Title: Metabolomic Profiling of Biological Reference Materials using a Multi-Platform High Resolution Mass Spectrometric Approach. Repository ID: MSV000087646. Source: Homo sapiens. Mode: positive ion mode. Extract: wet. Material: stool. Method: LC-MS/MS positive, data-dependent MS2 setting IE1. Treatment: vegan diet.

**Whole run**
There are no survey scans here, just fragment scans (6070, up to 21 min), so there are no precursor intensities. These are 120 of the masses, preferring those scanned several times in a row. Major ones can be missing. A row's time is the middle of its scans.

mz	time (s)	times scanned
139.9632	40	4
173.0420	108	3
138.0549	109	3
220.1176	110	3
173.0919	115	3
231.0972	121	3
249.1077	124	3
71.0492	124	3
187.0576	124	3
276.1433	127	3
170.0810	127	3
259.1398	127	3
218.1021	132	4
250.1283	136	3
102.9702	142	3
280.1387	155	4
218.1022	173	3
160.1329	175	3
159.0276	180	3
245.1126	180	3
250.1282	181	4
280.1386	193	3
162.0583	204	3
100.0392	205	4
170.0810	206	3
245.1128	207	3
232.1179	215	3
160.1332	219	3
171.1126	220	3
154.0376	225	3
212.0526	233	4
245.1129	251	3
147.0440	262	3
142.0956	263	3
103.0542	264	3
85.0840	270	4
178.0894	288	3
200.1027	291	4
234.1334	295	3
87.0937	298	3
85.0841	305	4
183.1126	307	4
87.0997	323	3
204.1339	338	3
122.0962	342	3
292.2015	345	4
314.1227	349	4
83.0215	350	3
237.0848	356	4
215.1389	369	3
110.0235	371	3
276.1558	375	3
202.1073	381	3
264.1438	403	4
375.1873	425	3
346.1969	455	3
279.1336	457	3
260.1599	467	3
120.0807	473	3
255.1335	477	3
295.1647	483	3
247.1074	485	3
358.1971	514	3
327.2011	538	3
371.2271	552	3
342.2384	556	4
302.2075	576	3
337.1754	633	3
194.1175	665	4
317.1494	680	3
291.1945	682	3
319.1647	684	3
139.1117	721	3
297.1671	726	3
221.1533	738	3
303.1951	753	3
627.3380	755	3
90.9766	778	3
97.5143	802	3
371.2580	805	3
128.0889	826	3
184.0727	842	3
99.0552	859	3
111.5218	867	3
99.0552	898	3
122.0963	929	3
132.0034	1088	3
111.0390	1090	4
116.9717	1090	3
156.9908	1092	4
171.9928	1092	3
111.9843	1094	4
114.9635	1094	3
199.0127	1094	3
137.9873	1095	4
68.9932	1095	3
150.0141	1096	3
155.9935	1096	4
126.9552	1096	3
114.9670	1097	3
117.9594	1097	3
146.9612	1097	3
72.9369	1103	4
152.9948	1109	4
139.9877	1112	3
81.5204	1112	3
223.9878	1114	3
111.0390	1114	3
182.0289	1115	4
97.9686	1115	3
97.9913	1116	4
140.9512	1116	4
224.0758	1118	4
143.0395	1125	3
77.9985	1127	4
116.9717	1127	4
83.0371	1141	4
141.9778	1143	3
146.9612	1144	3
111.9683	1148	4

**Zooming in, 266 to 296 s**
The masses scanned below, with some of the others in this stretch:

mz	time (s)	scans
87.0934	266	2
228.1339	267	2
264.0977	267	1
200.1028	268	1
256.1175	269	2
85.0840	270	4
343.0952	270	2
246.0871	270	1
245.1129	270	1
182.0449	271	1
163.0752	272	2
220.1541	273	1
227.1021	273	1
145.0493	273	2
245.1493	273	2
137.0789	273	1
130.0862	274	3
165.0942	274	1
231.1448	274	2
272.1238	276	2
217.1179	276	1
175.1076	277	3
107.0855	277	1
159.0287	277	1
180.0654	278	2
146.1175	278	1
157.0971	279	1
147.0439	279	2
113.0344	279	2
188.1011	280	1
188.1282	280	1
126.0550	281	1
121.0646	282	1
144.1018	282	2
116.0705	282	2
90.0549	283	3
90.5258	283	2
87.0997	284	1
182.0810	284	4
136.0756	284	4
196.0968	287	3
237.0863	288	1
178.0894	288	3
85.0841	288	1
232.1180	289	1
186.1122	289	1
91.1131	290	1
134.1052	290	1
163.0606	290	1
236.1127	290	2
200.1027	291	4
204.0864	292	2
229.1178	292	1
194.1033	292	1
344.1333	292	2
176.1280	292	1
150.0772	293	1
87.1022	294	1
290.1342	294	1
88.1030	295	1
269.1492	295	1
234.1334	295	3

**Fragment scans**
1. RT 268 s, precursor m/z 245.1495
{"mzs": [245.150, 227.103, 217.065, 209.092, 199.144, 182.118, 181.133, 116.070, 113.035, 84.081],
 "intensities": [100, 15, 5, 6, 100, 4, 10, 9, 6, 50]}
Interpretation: Ion C11H21N2O4+, likely [M+H]+ of C11H20N2O4; structure open. Estimated probability 0.97. Likely class: Carboxylic acids and derivatives.
Peaks: 245.150 C11H21N2O4+ precursor; 199.144 C10H19N2O2+ (CH2O2 lost); 182.118 C10H16NO2+ (CH5NO2 lost); 181.133 C10H17N2O+ (CH2O2 + H2O lost); 116.070 C5H10NO2+; 113.035 C4H5N2O2+; 84.081 C5H10N+
Chance of each structure for C11H20N2O4 [M+H]+: NCCCCC(C(=O)O)N1CCCC1C(=O)O (in silico), p=0.07; NC(CCCCN1CCCC1C(=O)O)C(=O)O (in silico), p=0.06; not listed, p=0.87

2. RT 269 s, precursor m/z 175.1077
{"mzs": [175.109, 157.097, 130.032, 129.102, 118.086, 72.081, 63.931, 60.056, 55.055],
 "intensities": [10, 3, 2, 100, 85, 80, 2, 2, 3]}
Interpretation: [M+H]+, C7H14N2O3, CC(C)C(N=C(O)CN)C(=O)O, Gly-Val [level 2] Alternative with the same formula: CC(CC(N)=O)NC(C)C(=O)O. (Carboxylic acids and derivatives).
Peaks: 175.109 C7H15N2O3+ precursor; 157.097 C7H13N2O2+ (H2O lost); 129.102 C6H13N2O+ (CH2O2 lost); 118.086 C5H12NO2+ (C2H3NO lost); 72.081 C4H10N+; 55.055 C4H7+

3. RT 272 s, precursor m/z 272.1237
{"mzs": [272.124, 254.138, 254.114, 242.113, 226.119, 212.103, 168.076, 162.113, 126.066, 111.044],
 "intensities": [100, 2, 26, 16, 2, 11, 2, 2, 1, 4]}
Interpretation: Ion C11H18N3O5+, likely [M+H]+ of C11H17N3O5; structure open. Estimated probability 0.86.
Peaks: 272.124 C11H18N3O5+ precursor; 254.114 C11H16N3O4+ (H2O lost); 242.113 C10H16N3O4+ (CH2O lost); 226.119 C10H16N3O3+ (CH2O2 lost); 212.103 C9H14N3O3+ (C2H4O2 lost); 168.076 C7H10N3O2+; 162.113 C7H16NO3+; 126.066 C5H8N3O+; 111.044 C6H7O2+

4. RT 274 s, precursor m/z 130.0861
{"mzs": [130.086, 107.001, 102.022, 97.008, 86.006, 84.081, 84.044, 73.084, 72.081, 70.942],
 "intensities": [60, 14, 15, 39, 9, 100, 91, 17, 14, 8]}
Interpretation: Ion formula C6H12NO2+; adduct and structure open. Estimated probability 1.00. Likely class: Carboxylic acids and derivatives.
Peaks: 130.086 C6H12NO2+ precursor; 84.081 C5H10N+ (CH2O2 lost); 84.044 C4H6NO+ (C2H6O lost); 72.081 C4H10N+ (C2H2O2 lost)

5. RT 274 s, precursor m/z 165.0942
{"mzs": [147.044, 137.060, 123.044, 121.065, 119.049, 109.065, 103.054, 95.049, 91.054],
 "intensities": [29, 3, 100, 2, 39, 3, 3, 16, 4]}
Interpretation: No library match. Formula: undetermined.

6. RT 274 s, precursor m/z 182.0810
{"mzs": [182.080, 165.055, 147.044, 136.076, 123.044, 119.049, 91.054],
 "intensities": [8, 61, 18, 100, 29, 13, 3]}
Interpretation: C9H11NO3, seen as [M+H]+. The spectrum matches Tyrosine, NC(Cc1ccc(O)cc1)C(=O)O (MSI level 2). No standard was run, so an isomer is possible.
Peaks: 182.080 C9H12NO3+ precursor; 165.055 C9H9O3+ (NH3 lost); 147.044 C9H7O2+ (H2O + NH3 lost); 136.076 C8H10NO+ (CH2O2 lost); 123.044 C7H7O2+ (C2H5NO lost); 119.049 C8H7O+ (CH5NO2 lost); 91.054 C7H7+ (C2H5NO3 lost)

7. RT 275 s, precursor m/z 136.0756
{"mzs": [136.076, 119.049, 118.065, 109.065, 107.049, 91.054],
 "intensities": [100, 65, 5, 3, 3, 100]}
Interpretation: Ion formula C8H10NO+; adduct and structure open. Possibly formed in the source. Estimated probability 1.00.
Peaks: 136.076 C8H10NO+ precursor; 119.049 C8H7O+ (NH3 lost); 118.065 C8H8N+ (H2O lost); 91.054 C7H7+ (CH3NO lost)

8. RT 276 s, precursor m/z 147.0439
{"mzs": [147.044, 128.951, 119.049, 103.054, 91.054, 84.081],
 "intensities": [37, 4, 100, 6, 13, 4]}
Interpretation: Ion formula C9H7O2+; adduct and structure open. Possibly formed in the source. Estimated probability 1.00.
Peaks: 147.044 C9H7O2+ precursor; 119.049 C8H7O+ (CO lost); 103.054 C8H7+ (CO2 lost); 91.054 C7H7+ (C2O2 lost)

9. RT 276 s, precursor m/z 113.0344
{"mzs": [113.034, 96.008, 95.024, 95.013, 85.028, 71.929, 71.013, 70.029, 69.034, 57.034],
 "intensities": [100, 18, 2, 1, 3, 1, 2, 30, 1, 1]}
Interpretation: Ion formula C4H5N2O2+; adduct and structure open. Estimated probability 1.00.
Peaks: 113.034 C4H5N2O2+ precursor; 96.008 C4H2NO2+ (NH3 lost); 95.024 C4H3N2O+ (H2O lost); 71.013 C3H3O2+ (CH2N2 lost); 70.029 C3H4NO+ (HNCO lost)

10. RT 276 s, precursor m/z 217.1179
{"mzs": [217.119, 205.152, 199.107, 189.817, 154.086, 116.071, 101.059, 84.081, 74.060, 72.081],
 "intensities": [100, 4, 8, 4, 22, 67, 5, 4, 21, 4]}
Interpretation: Ion C9H17N2O4+, likely [M+H]+ of C9H16N2O4; structure open. Estimated probability 0.95. Likely class: Carboxylic acids and derivatives.
Peaks: 217.119 C9H17N2O4+ precursor; 199.107 C9H15N2O3+ (H2O lost); 154.086 C8H12NO2+ (CH5NO2 lost); 116.071 C5H10NO2+; 101.059 C5H9O2+; 84.081 C5H10N+; 74.060 C3H8NO+; 72.081 C4H10N+
Chance of each structure for C9H16N2O4 [M+H]+: H-thr-pro-oh, CC(O)C(N)C(=O)N1CCCC1C(=O)O, p=0.15; not listed, p=0.85

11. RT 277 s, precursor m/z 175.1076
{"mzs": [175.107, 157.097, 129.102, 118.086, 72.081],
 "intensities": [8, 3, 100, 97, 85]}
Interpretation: Neutral formula C7H14N2O3 ([M+H]+); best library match Gly-Val, SMILES C(C)(C)C(N=C(O)CN)C(=O)O. The isomer CC(CC(N)=O)NC(C)C(=O)O fits about as well. Compound class: Organic acids and derivatives > Carboxylic acids and derivatives.
Peaks: 175.107 C7H15N2O3+ precursor; 157.097 C7H13N2O2+ (H2O lost); 129.102 C6H13N2O+ (CH2O2 lost); 118.086 C5H12NO2+ (C2H3NO lost); 72.081 C4H10N+

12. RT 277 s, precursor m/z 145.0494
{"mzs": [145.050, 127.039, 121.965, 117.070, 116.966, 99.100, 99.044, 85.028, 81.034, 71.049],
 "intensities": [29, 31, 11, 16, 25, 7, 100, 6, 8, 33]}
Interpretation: Ion formula C6H9O4+; adduct and structure open. Possibly formed in the source. Estimated probability 1.00.
Peaks: 145.050 C6H9O4+ precursor; 127.039 C6H7O3+ (H2O lost); 99.044 C5H7O2+ (CH2O2 lost); 85.028 C4H5O2+ (C2H4O2 lost); 81.034 C5H5O+ (CH2O2 + H2O lost); 71.049 C4H7O+ (C2H2O3 lost)

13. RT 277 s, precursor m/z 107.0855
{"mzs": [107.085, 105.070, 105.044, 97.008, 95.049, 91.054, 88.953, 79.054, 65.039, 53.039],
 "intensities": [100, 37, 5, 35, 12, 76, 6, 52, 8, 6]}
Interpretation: Ion formula C8H11+; adduct and structure open. Estimated probability 1.00.
Peaks: 107.085 C8H11+ precursor; 91.054 C7H7+ (CH4 lost); 79.054 C6H7+ (C2H4 lost); 65.039 C5H5+ (C3H6 lost); 53.039 C4H5+ (C4H6 lost)
Chance of each structure for C8H12O [M+H-H2O]+: 2,5-dimethylcyclohexa-2,4-dien-1-ol, CC1=CC=C(C)C(O)C1, p=0.07; 1,5-dimethylcyclohexa-2,4-dien-1-ol, CC1=CC=CC(C)(O)C1, p=0.06; 1,4-dimethylcyclohexa-2,4-dien-1-ol, CC1=CCC(C)(O)C=C1, p=0.05; not listed, p=0.82

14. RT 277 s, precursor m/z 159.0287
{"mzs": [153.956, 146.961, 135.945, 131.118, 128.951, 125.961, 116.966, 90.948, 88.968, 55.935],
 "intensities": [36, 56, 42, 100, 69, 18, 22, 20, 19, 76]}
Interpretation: Likely inorganic or metal-containing ion. Estimated probability 0.80.

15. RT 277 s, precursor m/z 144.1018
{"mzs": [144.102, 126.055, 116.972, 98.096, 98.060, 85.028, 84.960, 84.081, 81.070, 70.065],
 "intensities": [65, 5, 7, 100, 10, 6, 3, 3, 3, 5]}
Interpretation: Ion formula C7H14NO2+; adduct and structure open. Estimated probability 1.00.
Peaks: 144.102 C7H14NO2+ precursor; 98.096 C6H12N+ (CH2O2 lost); 98.060 C5H8NO+ (C2H6O lost); 85.028 C4H5O2+ (C3H9N lost); 70.065 C4H8N+ (C3H6O2 lost)

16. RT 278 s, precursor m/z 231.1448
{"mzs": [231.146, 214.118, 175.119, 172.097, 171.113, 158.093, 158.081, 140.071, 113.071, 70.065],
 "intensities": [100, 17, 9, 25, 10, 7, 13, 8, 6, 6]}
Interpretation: Ion C9H19N4O3+, likely [M+H]+ of C9H18N4O3; structure open. Estimated probability 0.99. Likely class: Carboxylic acids and derivatives.
Peaks: 231.146 C9H19N4O3+ precursor; 214.118 C9H16N3O3+ (NH3 lost); 175.119 C6H15N4O2+ (C3H4O lost); 172.097 C8H14NO3+ (CH5N3 lost); 171.113 C8H15N2O2+ (CH4N2O lost); 158.093 C6H12N3O2+ (C3H7NO lost); 158.081 C7H12NO3+ (C2H7N3 lost); 140.071 C7H10NO2+ (C2H9N3O lost); 113.071 C5H9N2O+; 70.065 C4H8N+

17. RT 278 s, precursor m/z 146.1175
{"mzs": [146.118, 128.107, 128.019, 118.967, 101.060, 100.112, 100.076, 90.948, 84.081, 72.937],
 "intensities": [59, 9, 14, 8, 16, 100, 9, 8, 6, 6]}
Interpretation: Ion formula C7H16NO2+; adduct and structure open. Estimated probability 1.00.
Peaks: 146.118 C7H16NO2+ precursor; 128.107 C7H14NO+ (H2O lost); 101.060 C5H9O2+ (C2H7N lost); 100.112 C6H14N+ (CH2O2 lost); 100.076 C5H10NO+ (C2H6O lost); 84.081 C5H10N+ (C2H6O2 lost)

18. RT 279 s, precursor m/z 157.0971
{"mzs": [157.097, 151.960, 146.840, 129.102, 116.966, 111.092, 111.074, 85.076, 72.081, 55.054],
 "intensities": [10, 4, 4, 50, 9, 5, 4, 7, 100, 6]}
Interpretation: Comes out with scan 2, and the two masses fit one molecule, C7H14N2O3, as [M+H]+ there and [M+H-H2O]+ here. That would make the ion C7H13N2O2+.
Peaks: 157.097 C7H13N2O2+ precursor; 129.102 C6H13N2O+ (CO lost); 111.092 C6H11N2+ (CH2O2 lost); 85.076 C4H9N2+ (C3H4O2 lost); 72.081 C4H10N+ (C3H3NO2 lost); 55.054 C4H7+

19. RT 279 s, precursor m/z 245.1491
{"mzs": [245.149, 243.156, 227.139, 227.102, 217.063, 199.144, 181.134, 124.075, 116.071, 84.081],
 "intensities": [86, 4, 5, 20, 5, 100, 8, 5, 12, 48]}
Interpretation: Ion C11H21N2O4+, likely [M+H]+ of C11H20N2O4; structure open. Estimated probability 0.97. Likely class: Carboxylic acids and derivatives.
Peaks: 245.149 C11H21N2O4+ precursor; 227.139 C11H19N2O3+ (H2O lost); 199.144 C10H19N2O2+ (CH2O2 lost); 181.134 C10H17N2O+ (CH2O2 + H2O lost); 124.075 C7H10NO+; 116.071 C5H10NO2+; 84.081 C5H10N+
Chance of each structure for C11H20N2O4 [M+H]+: NCCCCC(C(=O)O)N1CCCC1C(=O)O (in silico), p=0.07; NC(CCCCN1CCCC1C(=O)O)C(=O)O (in silico), p=0.06; not listed, p=0.87

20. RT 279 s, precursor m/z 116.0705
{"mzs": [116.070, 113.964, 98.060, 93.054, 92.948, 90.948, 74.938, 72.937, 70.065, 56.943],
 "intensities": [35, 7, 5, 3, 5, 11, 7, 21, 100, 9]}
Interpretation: Ion formula C5H10NO2+; adduct and structure open. Estimated probability 1.00. Likely class: Carboxylic acids and derivatives.
Peaks: 116.070 C5H10NO2+ precursor; 98.060 C5H8NO+ (H2O lost); 70.065 C4H8N+ (CH2O2 lost)
Chance of each structure for C5H9NO2 [M+H]+: Proline, O=C(O)C1CCCN1, p=0.41; not listed, p=0.59

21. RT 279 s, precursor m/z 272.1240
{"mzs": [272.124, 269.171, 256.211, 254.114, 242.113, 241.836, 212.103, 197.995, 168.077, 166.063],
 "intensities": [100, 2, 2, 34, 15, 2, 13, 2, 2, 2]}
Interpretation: Ion C11H18N3O5+, likely [M+H]+ of C11H17N3O5; structure open. Estimated probability 0.85.
Peaks: 272.124 C11H18N3O5+ precursor; 254.114 C11H16N3O4+ (H2O lost); 242.113 C10H16N3O4+ (CH2O lost); 212.103 C9H14N3O3+ (C2H4O2 lost); 168.077 C7H10N3O2+

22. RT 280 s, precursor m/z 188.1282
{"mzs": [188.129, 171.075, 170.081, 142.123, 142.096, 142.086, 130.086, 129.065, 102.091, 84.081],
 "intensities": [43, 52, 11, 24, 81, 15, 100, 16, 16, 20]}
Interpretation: Ion C9H18NO3+, likely [M+H]+ of C9H17NO3; structure open. Estimated probability 0.97.
Peaks: 188.129 C9H18NO3+ precursor; 142.123 C8H16NO+ (CH2O2 lost); 142.086 C7H12NO2+ (C2H6O lost); 130.086 C6H12NO2+ (C3H6O lost); 102.091 C5H12NO+ (C4H6O2 lost); 84.081 C5H10N+
Chance of each structure for C9H17NO3 [M+H]+: CC(=O)CC(C)NC(C)(C)C(=O)O, p=0.23; 3-methyl-2-(3-oxobutylamino)butanoic acid, CC(=O)CCNC(C(=O)O)C(C)C, p=0.07; not listed, p=0.70

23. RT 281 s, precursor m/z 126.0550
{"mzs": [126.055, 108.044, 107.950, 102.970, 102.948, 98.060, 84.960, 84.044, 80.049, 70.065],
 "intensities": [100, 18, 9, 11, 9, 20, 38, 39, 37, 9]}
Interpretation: Ion formula C6H8NO2+; adduct and structure open. Estimated probability 0.95.
Peaks: 126.055 C6H8NO2+ precursor; 108.044 C6H6NO+ (H2O lost); 98.060 C5H8NO+ (CO lost); 84.044 C4H6NO+ (C2H2O lost); 80.049 C5H6N+ (CH2O2 lost); 70.065 C4H8N+ (C2O2 lost)

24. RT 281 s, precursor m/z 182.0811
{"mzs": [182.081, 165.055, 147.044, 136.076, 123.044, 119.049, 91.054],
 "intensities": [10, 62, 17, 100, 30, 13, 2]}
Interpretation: Tyrosine, C9H11NO3, [M+H]+, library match (level 2). SMILES NC(Cc1ccc(O)cc1)C(=O)O.
Peaks: 182.081 C9H12NO3+ precursor; 165.055 C9H9O3+ (NH3 lost); 147.044 C9H7O2+ (H2O + NH3 lost); 136.076 C8H10NO+ (CH2O2 lost); 123.044 C7H7O2+ (C2H5NO lost); 119.049 C8H7O+ (CH5NO2 lost); 91.054 C7H7+ (C2H5NO3 lost)

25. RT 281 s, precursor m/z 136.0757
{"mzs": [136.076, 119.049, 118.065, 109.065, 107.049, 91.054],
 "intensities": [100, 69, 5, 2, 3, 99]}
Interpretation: Ion formula C8H10NO+; adduct and structure open. Possibly formed in the source. Estimated probability 1.00.
Peaks: 136.076 C8H10NO+ precursor; 119.049 C8H7O+ (NH3 lost); 118.065 C8H8N+ (H2O lost); 91.054 C7H7+ (CH3NO lost)

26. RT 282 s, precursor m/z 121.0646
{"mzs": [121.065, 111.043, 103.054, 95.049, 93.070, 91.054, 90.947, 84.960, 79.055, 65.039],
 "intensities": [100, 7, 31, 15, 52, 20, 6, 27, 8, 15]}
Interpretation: Ion formula C8H9O+; adduct and structure open. Estimated probability 1.00. Likely class: Benzene and substituted derivatives.
Peaks: 121.065 C8H9O+ precursor; 103.054 C8H7+ (H2O lost); 95.049 C6H7O+ (C2H2 lost); 93.070 C7H9+ (CO lost); 91.054 C7H7+ (CH2O lost); 79.055 C6H7+ (C2H2O lost); 65.039 C5H5+ (C3H4O lost)

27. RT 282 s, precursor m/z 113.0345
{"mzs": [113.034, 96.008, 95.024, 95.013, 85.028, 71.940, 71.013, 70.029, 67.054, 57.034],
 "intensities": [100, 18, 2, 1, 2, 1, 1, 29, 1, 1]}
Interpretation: Ion formula C4H5N2O2+; adduct and structure open. Estimated probability 1.00.
Peaks: 113.034 C4H5N2O2+ precursor; 96.008 C4H2NO2+ (NH3 lost); 95.024 C4H3N2O+ (H2O lost); 70.029 C3H4NO+ (HNCO lost)

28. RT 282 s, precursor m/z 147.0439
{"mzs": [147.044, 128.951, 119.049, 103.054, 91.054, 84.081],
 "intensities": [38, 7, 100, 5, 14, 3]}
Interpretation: Ion formula C9H7O2+; adduct and structure open. Possibly formed in the source. Estimated probability 1.00.
Peaks: 147.044 C9H7O2+ precursor; 119.049 C8H7O+ (CO lost); 103.054 C8H7+ (CO2 lost); 91.054 C7H7+ (C2O2 lost)

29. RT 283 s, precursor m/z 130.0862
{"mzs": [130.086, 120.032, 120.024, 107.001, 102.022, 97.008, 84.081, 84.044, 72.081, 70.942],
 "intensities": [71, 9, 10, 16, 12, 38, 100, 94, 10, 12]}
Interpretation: Ion formula C6H12NO2+; adduct and structure open. Possibly formed in the source. Estimated probability 1.00.
Peaks: 130.086 C6H12NO2+ precursor; 84.081 C5H10N+ (CH2O2 lost); 84.044 C4H6NO+ (C2H6O lost); 72.081 C4H10N+ (C2H2O2 lost)

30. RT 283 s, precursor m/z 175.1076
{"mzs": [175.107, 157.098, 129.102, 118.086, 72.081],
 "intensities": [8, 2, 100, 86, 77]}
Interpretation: [M+H]+ of Gly-Val (C7H14N2O3); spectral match. OC(=O)C(N=C(O)CN)C(C)C Ambiguous: CC(CC(N)=O)NC(C)C(=O)O fits too.
Peaks: 175.107 C7H15N2O3+ precursor; 157.098 C7H13N2O2+ (H2O lost); 129.102 C6H13N2O+ (CH2O2 lost); 118.086 C5H12NO2+ (C2H3NO lost); 72.081 C4H10N+

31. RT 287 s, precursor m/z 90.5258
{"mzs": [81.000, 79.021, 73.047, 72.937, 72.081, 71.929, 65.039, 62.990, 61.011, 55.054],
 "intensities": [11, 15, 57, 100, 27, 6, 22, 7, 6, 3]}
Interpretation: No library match. Formula: undetermined.

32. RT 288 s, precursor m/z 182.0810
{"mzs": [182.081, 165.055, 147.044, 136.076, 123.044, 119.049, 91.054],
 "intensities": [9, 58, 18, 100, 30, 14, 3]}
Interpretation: Level 2: Tyrosine | C9H11NO3 | [M+H]+ | NC(Cc1ccc(O)cc1)C(=O)O.
Peaks: 182.081 C9H12NO3+ precursor; 165.055 C9H9O3+ (NH3 lost); 147.044 C9H7O2+ (H2O + NH3 lost); 136.076 C8H10NO+ (CH2O2 lost); 123.044 C7H7O2+ (C2H5NO lost); 119.049 C8H7O+ (CH5NO2 lost); 91.054 C7H7+ (C2H5NO3 lost)

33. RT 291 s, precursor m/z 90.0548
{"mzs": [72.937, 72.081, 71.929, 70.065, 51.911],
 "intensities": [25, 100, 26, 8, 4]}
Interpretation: Tentative composition C3H8NO2+. Some main peaks are unassigned, so the spectrum may be mixed.

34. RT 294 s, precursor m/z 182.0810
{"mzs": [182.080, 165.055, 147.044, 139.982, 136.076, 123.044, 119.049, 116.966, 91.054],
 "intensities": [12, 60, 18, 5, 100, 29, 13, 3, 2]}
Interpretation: Tyrosine, C9H11NO3, [M+H]+, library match (level 2). SMILES NC(Cc1ccc(O)cc1)C(=O)O A positional isomer or stereoisomer could give the same spectrum. (Organic acids and derivatives > Carboxylic acids and derivatives).
Peaks: 182.080 C9H12NO3+ precursor; 165.055 C9H9O3+ (NH3 lost); 147.044 C9H7O2+ (H2O + NH3 lost); 136.076 C8H10NO+ (CH2O2 lost); 123.044 C7H7O2+ (C2H5NO lost); 119.049 C8H7O+ (CH5NO2 lost); 91.054 C7H7+ (C2H5NO3 lost)

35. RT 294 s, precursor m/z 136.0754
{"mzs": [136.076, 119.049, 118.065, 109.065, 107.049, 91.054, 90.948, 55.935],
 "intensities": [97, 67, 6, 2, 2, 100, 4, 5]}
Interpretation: Ion formula C8H10NO+; adduct and structure open. Possibly formed in the source. Estimated probability 1.00.
Peaks: 136.076 C8H10NO+ precursor; 119.049 C8H7O+ (NH3 lost); 118.065 C8H8N+ (H2O lost); 91.054 C7H7+ (CH3NO lost)

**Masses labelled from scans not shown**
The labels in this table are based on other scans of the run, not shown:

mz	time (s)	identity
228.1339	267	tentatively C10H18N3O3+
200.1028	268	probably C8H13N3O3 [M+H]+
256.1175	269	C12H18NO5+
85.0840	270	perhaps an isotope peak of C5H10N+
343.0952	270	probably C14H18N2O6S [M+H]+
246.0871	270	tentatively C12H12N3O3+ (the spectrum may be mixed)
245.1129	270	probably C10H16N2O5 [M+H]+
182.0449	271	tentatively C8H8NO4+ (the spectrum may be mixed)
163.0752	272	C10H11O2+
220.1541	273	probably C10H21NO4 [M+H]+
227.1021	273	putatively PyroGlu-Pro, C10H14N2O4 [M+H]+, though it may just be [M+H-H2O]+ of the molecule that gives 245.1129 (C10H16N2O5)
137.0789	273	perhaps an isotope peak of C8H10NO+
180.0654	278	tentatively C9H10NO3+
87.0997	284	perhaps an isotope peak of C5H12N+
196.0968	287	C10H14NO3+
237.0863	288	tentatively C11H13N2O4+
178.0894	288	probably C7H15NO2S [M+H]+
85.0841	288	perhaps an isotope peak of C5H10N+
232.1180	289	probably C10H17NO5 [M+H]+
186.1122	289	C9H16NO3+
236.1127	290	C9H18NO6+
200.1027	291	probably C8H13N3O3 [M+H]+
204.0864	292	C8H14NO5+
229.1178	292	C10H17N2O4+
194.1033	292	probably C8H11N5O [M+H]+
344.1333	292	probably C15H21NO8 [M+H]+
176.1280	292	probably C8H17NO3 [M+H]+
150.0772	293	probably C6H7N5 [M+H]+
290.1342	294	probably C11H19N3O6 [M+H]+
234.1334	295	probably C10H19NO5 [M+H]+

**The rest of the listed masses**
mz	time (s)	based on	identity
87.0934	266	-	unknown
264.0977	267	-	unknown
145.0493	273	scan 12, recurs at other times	C6H9O4+ (perhaps background, or a peak's tail)
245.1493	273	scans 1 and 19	probably C11H20N2O4 [M+H]+
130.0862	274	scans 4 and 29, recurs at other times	C6H12NO2+ (perhaps background, or a peak's tail)
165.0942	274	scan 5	unknown
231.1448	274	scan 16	probably C9H18N4O3 [M+H]+
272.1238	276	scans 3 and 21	probably C11H17N3O5 [M+H]+
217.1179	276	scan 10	probably C9H16N2O4 [M+H]+
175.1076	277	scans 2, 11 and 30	putatively Gly-Val or an isomer, C7H14N2O3 [M+H]+
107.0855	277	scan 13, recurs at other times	C8H11+ (perhaps background, or a peak's tail)
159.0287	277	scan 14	probably an inorganic or metal-containing ion
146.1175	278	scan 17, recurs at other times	C7H16NO2+ (perhaps background, or a peak's tail)
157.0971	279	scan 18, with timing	probably [M+H-H2O]+ of the molecule that gives 175.1076 (putatively Gly-Val or an isomer)
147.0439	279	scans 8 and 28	C9H7O2+
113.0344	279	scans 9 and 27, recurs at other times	C4H5N2O2+ (perhaps background, or a peak's tail)
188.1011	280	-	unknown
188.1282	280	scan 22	probably C9H17NO3 [M+H]+
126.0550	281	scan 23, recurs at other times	C6H8NO2+ (perhaps background, or a peak's tail)
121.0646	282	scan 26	C8H9O+
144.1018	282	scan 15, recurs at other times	C7H14NO2+ (perhaps background, or a peak's tail)
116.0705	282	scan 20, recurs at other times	C5H10NO2+ (perhaps background, or a peak's tail)
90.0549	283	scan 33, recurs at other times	tentatively C3H8NO2+ (the spectrum may be mixed) (perhaps background, or a peak's tail)
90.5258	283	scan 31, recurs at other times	unknown (perhaps background, or a peak's tail)
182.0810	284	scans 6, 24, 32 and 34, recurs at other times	putatively Tyrosine, C9H11NO3 [M+H]+ (perhaps background, or a peak's tail)
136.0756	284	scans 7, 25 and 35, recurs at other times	C8H10NO+ (perhaps background, or a peak's tail)
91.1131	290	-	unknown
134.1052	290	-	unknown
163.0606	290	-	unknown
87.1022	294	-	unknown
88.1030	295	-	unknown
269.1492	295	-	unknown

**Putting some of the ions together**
- At 277 s, 2 masses probably come from one molecule, putatively Gly-Val or an isomer (C7H14N2O3): 175.1076 [M+H]+ and 157.0971 [M+H-H2O]+.